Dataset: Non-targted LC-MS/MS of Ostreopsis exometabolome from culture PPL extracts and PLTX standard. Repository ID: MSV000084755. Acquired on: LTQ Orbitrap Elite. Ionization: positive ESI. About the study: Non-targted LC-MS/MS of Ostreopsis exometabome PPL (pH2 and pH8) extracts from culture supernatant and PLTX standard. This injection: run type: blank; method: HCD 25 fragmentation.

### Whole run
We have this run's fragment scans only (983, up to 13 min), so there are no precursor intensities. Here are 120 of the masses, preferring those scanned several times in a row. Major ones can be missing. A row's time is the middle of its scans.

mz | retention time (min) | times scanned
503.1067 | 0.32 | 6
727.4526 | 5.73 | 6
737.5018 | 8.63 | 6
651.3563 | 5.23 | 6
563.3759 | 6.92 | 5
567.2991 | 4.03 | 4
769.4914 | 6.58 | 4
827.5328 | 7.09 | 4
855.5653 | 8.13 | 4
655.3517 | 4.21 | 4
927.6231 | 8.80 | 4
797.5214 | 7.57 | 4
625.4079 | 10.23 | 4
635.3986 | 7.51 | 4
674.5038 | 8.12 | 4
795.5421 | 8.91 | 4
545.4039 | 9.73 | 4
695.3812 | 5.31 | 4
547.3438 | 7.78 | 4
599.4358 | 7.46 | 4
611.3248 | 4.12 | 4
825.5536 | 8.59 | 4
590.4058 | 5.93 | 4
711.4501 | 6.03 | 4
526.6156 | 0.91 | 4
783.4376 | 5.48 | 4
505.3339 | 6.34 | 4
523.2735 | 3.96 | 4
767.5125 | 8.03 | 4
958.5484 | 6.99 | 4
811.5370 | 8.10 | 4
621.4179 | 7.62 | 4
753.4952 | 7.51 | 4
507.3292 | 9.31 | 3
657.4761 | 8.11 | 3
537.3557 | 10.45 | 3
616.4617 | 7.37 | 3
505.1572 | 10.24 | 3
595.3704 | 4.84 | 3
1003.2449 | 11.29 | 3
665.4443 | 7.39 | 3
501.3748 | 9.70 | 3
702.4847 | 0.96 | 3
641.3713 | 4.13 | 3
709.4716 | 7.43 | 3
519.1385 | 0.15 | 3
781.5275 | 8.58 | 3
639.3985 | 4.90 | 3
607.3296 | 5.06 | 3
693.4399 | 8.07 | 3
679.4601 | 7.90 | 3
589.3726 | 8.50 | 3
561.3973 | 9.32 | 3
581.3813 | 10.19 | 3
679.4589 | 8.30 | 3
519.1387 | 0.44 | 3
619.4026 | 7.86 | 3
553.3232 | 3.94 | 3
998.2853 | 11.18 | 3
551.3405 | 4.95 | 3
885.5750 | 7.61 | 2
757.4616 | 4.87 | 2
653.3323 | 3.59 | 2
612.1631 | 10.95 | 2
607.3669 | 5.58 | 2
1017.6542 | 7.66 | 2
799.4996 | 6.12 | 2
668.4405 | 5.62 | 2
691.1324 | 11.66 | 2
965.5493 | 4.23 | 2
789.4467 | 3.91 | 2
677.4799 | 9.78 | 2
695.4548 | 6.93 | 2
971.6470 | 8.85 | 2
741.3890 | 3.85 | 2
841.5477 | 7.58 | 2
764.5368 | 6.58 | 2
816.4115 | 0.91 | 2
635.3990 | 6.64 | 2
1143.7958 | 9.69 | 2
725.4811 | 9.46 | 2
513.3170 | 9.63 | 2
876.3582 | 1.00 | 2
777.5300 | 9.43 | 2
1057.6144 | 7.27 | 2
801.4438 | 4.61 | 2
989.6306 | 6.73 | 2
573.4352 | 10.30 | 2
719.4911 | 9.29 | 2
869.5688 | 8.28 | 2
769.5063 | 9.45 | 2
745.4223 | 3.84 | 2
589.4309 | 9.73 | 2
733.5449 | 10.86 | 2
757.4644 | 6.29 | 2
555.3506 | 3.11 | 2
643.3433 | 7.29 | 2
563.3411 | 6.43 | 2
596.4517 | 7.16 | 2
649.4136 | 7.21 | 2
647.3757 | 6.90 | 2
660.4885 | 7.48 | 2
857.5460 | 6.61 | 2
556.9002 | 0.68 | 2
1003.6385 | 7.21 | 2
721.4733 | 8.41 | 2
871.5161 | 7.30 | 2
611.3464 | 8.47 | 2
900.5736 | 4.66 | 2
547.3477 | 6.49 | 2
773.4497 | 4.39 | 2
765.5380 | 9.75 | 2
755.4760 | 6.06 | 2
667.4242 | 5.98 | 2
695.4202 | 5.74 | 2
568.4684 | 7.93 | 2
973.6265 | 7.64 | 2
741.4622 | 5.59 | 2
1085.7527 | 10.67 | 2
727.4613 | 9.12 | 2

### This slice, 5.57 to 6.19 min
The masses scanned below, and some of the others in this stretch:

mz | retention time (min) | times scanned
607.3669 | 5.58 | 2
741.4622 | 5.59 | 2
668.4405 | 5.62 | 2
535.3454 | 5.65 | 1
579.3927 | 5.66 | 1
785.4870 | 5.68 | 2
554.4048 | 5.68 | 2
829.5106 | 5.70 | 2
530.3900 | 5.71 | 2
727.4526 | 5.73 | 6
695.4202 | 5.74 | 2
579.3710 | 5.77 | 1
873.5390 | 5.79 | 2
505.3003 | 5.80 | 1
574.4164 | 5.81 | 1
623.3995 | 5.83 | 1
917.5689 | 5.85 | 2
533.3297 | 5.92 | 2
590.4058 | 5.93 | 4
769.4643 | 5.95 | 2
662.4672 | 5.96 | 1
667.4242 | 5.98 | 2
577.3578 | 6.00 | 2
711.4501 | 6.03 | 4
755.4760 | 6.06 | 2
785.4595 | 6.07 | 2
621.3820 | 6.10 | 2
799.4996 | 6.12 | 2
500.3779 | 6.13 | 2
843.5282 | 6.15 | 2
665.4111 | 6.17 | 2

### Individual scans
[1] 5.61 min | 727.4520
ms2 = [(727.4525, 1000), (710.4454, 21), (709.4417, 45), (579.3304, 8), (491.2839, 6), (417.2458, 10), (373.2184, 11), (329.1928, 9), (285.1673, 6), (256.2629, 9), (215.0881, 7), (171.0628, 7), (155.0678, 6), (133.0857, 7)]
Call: Ion C41H63N2O9+, likely [M+H]+ of C41H62N2O9; structure open. A better scan would help confirm this. (p = 0.71).
Annotated peaks:
m/z 215.0881 C5H15N2O7+
m/z 256.2629 C16H34NO+
m/z 329.1928 C12H29N2O8+
m/z 373.2184 C14H33N2O9+
m/z 417.2458 C21H37O8+
m/z 579.3304 C35H47O7+
m/z 709.4417 C41H61N2O8+
m/z 727.4525 precursor

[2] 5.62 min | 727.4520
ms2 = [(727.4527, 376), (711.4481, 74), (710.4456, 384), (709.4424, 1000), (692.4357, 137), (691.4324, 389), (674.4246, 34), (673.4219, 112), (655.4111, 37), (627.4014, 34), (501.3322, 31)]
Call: Ion C41H63N2O9+, likely [M+H]+ of C41H62N2O9; structure open. (p = 0.76).
Annotated peaks:
m/z 673.4219 C41H57N2O6+
m/z 691.4324 C41H59N2O7+
m/z 709.4424 C41H61N2O8+
m/z 727.4527 precursor

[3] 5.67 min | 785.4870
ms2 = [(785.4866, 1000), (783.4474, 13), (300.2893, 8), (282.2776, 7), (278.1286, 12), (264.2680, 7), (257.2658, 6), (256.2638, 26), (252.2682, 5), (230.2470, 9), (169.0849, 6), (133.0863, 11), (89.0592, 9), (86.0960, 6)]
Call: Small ions: 133.0863 C6H13O3+, 89.0592 C4H9O2+, 86.0960 C5H12N+. No formula scored well. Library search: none.

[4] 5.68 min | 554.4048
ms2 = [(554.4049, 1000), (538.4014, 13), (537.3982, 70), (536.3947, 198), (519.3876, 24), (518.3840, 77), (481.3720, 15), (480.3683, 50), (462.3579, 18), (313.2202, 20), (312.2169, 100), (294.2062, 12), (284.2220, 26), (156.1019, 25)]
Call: Ion C31H56NO7+, likely [M+H]+ of C31H55NO7; structure open. (p = 0.74).
Annotated peaks:
m/z 156.1019 C8H14NO2+
m/z 284.2220 C16H30NO3+
m/z 294.2062 C17H28NO3+
m/z 312.2169 C17H30NO4+
m/z 462.3579 C28H48NO4+
m/z 480.3683 C28H50NO5+
m/z 518.3840 C31H52NO5+
m/z 536.3947 C31H54NO6+
m/z 554.4049 precursor

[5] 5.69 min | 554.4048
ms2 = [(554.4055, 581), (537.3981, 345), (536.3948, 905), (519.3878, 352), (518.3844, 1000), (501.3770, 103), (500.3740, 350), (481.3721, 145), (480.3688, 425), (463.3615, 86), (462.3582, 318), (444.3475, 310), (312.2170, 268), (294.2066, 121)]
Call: Ion C31H56NO7+, likely [M+H]+ of C31H55NO7; structure open. (p = 0.73).
Annotated peaks:
m/z 294.2066 C17H28NO3+
m/z 312.2170 C17H30NO4+
m/z 444.3475 C28H46NO3+
m/z 462.3582 C28H48NO4+
m/z 480.3688 C28H50NO5+
m/z 500.3740 C31H50NO4+
m/z 518.3844 C31H52NO5+
m/z 536.3948 C31H54NO6+
m/z 554.4055 precursor

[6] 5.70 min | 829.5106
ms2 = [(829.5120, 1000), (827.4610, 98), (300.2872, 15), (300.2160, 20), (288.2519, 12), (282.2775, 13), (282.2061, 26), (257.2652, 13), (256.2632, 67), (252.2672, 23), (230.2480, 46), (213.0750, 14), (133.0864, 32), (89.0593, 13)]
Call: Small ions: 133.0864 C6H13O3+, 89.0593 C4H9O2+. No formula scored well. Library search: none.

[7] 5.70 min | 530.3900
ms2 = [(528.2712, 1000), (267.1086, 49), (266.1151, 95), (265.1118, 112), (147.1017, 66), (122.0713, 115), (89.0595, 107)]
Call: Small ions: 147.1017 C7H15O3+, 89.0595 C4H9O2+. No formula scored well. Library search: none.

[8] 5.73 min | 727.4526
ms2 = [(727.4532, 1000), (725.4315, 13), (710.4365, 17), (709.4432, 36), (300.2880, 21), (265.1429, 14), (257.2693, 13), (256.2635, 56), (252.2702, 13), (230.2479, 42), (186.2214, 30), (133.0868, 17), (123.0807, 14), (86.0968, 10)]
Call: Ion C41H63N2O9+, likely [M+H]+ of C41H62N2O9; structure open. A better scan would help confirm this. (p = 0.71).
Annotated peaks:
m/z 86.0968 C5H12N+
m/z 123.0807 C8H11O+
m/z 186.2214 C12H28N+
m/z 230.2479 C14H32NO+
m/z 256.2635 C16H34NO+
m/z 265.1429 C15H21O4+
m/z 300.2880 C18H38NO2+
m/z 709.4432 C41H61N2O8+
m/z 727.4532 precursor

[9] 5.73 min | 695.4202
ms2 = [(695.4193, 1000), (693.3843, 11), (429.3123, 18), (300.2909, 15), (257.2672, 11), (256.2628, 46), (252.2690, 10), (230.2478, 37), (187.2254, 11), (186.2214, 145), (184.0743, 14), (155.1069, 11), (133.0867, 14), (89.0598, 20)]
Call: Small ions: 155.1069 C9H15O2+, 89.0598 C4H9O2+. No formula scored well. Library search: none.

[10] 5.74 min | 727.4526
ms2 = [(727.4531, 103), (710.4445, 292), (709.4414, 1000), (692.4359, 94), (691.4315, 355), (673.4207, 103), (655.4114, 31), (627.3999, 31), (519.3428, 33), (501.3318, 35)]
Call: Ion C41H63N2O9+, likely [M+H]+ of C41H62N2O9; structure open. (p = 0.76).
Annotated peaks:
m/z 673.4207 C41H57N2O6+
m/z 691.4315 C41H59N2O7+
m/z 709.4414 C41H61N2O8+
m/z 727.4531 precursor

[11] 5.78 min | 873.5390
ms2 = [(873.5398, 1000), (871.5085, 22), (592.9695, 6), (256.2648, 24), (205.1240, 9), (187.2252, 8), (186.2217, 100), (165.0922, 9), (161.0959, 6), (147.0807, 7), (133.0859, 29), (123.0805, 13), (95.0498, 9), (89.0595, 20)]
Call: Small ions: 133.0859 C6H13O3+, 123.0805 C8H11O+, 95.0498 C6H7O+, 89.0595 C4H9O2+. No formula scored well. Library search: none.

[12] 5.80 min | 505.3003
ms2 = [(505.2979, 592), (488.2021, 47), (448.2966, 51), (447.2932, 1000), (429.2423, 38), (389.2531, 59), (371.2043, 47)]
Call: Ion C23H46NaO10+, likely [M+Na]+ of C23H46O10; structure open. (p = 0.96).
Annotated peaks:
m/z 371.2043 C17H32NaO7+
m/z 389.2531 C20H37O7+
m/z 505.2979 precursor
Structure candidates for C23H46O10 [M+Na]+, most likely first:
CC(O)COC(C)COC(C)COC(C)COC(C)COC(C)COC(C)COCC(=O)O (in silico), p=12%
CC(CO)OCC(C)OCC(C)OCC(C)OCC(C)OCC(C)OCC(C)OCC(=O)O (in silico), p=7%
something else, p=81%

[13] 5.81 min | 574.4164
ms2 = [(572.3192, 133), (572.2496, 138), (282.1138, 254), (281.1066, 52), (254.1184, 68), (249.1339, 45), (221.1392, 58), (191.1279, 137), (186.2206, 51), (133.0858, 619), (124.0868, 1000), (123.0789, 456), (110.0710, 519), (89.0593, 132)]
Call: Small ions: 133.0858 C6H13O3+, 110.0710 C5H8N3+, 89.0593 C4H9O2+. No formula scored well. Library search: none.

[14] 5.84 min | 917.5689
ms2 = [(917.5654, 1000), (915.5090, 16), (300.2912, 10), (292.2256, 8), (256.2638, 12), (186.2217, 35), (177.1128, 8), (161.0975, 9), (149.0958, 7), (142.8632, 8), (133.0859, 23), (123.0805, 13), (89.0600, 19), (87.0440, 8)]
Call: Small ions: 149.0958 C10H13O+, 133.0859 C6H13O3+, 123.0805 C8H11O+, 89.0600 C4H9O2+, 87.0440 C4H7O2+. No formula scored well. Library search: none.

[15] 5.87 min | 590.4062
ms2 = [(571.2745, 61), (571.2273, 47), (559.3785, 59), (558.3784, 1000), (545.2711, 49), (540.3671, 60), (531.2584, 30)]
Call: Mass differences fit CH4O to 558.3784. Formula candidates: C34H56NO7+ 0.09. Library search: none.

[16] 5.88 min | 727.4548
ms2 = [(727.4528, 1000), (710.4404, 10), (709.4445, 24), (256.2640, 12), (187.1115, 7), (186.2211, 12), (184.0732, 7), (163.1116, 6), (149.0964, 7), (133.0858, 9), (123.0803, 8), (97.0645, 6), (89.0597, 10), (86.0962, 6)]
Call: Ion C41H63N2O9+, likely [M+H]+ of C41H62N2O9; structure open. A better scan would help confirm this. (p = 0.71).
Annotated peaks:
m/z 86.0962 C5H12N+
m/z 97.0645 C6H9O+
m/z 123.0803 C8H11O+
m/z 149.0964 C10H13O+
m/z 163.1116 C11H15O+
m/z 186.2211 C12H28N+
m/z 187.1115 C13H15O+
m/z 256.2640 C16H34NO+
m/z 709.4445 C41H61N2O8+
m/z 727.4528 precursor

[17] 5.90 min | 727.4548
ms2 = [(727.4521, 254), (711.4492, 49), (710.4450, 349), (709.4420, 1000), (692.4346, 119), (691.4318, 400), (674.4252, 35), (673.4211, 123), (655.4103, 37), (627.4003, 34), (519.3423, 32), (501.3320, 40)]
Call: Ion C41H63N2O9+, likely [M+H]+ of C41H62N2O9; structure open. (p = 0.76).
Annotated peaks:
m/z 501.3320 C29H45N2O5+
m/z 673.4211 C41H57N2O6+
m/z 691.4318 C41H59N2O7+
m/z 709.4420 C41H61N2O8+
m/z 727.4521 precursor

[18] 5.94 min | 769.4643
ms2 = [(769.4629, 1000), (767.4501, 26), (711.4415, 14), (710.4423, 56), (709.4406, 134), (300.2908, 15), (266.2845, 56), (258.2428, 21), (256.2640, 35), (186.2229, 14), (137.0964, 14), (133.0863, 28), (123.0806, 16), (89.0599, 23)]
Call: Mass differences fit C2H4O2 to 709.4406. Small ions: 137.0964 C9H13O+, 133.0863 C6H13O3+, 123.0806 C8H11O+, 89.0599 C4H9O2+. No formula scored well. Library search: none.

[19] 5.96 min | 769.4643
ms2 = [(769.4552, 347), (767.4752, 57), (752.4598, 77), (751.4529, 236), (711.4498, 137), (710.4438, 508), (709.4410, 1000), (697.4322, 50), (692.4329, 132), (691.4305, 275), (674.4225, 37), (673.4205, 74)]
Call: Mass differences fit H2O to 751.4529, C2H4O2 to 709.4410. No formula scored well. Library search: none.

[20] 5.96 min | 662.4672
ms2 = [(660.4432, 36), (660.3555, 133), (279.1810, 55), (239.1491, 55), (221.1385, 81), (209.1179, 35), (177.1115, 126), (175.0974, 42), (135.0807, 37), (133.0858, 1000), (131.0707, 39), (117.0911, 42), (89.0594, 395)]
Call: Ion C31H68NO13+, likely [M+NH4]+ of C31H64O13; structure open. (p = 0.72).
Annotated peaks:
m/z 89.0594 C4H9O2+
m/z 117.0911 C6H13O2+
m/z 133.0858 C6H13O3+
m/z 177.1115 C8H17O4+
m/z 221.1385 C10H21O5+
m/z 239.1491 C10H23O6+
m/z 279.1810 C13H27O6+
Structure candidates for C31H64O13 [M+NH4]+, most likely first:
CCCCCCCOCCOCCOCCOCCOCCOCCOCCOCCOCCOCCOCCOCCO, p=19%
CC(CO)OCC(C)OCC(C)OCC(C)OCC(C)OCC(C)OCC(C)OCCOCCOCCOCCOCCO (in silico), p=7%
something else, p=74%

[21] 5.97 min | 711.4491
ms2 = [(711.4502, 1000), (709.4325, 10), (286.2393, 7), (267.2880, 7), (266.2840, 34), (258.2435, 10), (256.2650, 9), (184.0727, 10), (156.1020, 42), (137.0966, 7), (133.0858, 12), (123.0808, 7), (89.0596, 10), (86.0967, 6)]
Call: Small ions: 156.1020 C8H14NO2+, 137.0966 C9H13O+, 133.0858 C6H13O3+, 123.0808 C8H11O+, 89.0596 C4H9O2+, 86.0967 C5H12N+. No formula scored well. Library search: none.

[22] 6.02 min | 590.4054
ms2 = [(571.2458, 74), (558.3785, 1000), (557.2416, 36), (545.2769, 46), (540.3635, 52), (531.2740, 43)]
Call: Mass differences fit CH4O to 558.3785. Formula candidates: C34H56NO7+ 0.12. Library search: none.

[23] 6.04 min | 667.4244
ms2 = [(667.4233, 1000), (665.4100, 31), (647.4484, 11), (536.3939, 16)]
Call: Comes out with scan 20, and the two masses fit one molecule, C31H64O13, as [M+NH4]+ there and [M+Na]+ here. So this ion is probably C31H64NaO13+.

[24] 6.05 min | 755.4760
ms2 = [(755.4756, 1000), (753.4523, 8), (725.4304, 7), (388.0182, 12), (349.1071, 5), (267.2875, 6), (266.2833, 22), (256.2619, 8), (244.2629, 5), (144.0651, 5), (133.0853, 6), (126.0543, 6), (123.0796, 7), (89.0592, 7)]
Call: Small ions: 144.0651 C6H10NO3+, 89.0592 C4H9O2+. No formula scored well. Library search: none.

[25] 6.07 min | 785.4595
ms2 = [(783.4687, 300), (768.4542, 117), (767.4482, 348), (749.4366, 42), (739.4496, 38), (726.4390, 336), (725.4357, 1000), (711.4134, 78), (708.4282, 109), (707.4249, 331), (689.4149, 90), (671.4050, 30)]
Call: Mass differences fit H2O to 767.4482, C2H4O2 to 725.4357. No formula scored well. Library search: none.

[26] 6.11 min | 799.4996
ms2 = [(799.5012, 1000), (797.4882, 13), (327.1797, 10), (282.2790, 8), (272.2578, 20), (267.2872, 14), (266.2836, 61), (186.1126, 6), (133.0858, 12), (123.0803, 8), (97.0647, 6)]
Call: Small ions: 133.0858 C6H13O3+, 123.0803 C8H11O+, 97.0647 C6H9O+. No formula scored well. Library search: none.

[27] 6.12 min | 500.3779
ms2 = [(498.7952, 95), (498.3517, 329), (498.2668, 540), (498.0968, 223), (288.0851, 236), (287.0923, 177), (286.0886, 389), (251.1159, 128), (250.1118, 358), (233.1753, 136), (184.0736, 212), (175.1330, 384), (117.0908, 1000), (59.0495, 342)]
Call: Tentative composition C24H54NO9+. A better scan would help confirm this.

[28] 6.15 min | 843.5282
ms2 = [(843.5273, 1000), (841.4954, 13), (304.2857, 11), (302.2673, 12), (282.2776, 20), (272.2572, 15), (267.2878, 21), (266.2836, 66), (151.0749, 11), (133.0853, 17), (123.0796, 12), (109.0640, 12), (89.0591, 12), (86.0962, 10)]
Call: Small ions: 89.0591 C4H9O2+, 86.0962 C5H12N+. No formula scored well. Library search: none.

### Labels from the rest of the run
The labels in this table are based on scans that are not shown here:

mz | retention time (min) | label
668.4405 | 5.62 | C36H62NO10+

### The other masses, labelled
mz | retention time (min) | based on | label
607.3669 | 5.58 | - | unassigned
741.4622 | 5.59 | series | likely an ethoxylated polymer, one of a series 44.026 Da apart in neutral mass
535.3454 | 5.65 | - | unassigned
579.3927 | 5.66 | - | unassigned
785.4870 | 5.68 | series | likely an ethoxylated polymer, one of a series 44.026 Da apart in neutral mass
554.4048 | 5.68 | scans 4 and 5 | probably C31H55NO7 [M+H]+
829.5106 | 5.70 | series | likely an ethoxylated polymer, one of a series 44.026 Da apart in neutral mass
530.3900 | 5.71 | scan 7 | unassigned
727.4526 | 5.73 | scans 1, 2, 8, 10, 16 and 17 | probably C41H62N2O9 [M+H]+
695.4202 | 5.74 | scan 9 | unassigned
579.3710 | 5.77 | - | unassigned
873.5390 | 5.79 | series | likely an ethoxylated polymer, one of a series 44.026 Da apart in neutral mass
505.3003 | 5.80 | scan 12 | probably C23H46O10 [M+Na]+
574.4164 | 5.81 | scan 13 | unassigned
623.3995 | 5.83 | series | likely an ethoxylated polymer, one of a series 44.026 Da apart in neutral mass
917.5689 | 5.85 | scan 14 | unassigned
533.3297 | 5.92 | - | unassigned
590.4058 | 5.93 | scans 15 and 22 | unassigned
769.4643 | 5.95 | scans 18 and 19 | unassigned
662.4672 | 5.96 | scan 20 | probably C31H64O13 [M+NH4]+
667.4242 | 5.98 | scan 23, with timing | probably [M+Na]+ of the molecule that gives 662.4672 (C31H64O13)
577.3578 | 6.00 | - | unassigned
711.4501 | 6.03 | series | likely an ethoxylated polymer, one of a series 44.026 Da apart in neutral mass
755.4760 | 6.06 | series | likely an ethoxylated polymer, one of a series 44.026 Da apart in neutral mass
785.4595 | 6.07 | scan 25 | unassigned
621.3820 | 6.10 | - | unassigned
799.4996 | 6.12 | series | likely an ethoxylated polymer, one of a series 44.026 Da apart in neutral mass
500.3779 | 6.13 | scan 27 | tentatively C24H54NO9+
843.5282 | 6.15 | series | likely an ethoxylated polymer, one of a series 44.026 Da apart in neutral mass
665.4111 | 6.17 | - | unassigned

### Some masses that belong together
- At 5.96 min, 2 masses probably come from one molecule, C31H64O13: 662.4672 [M+NH4]+ and 667.4242 [M+Na]+.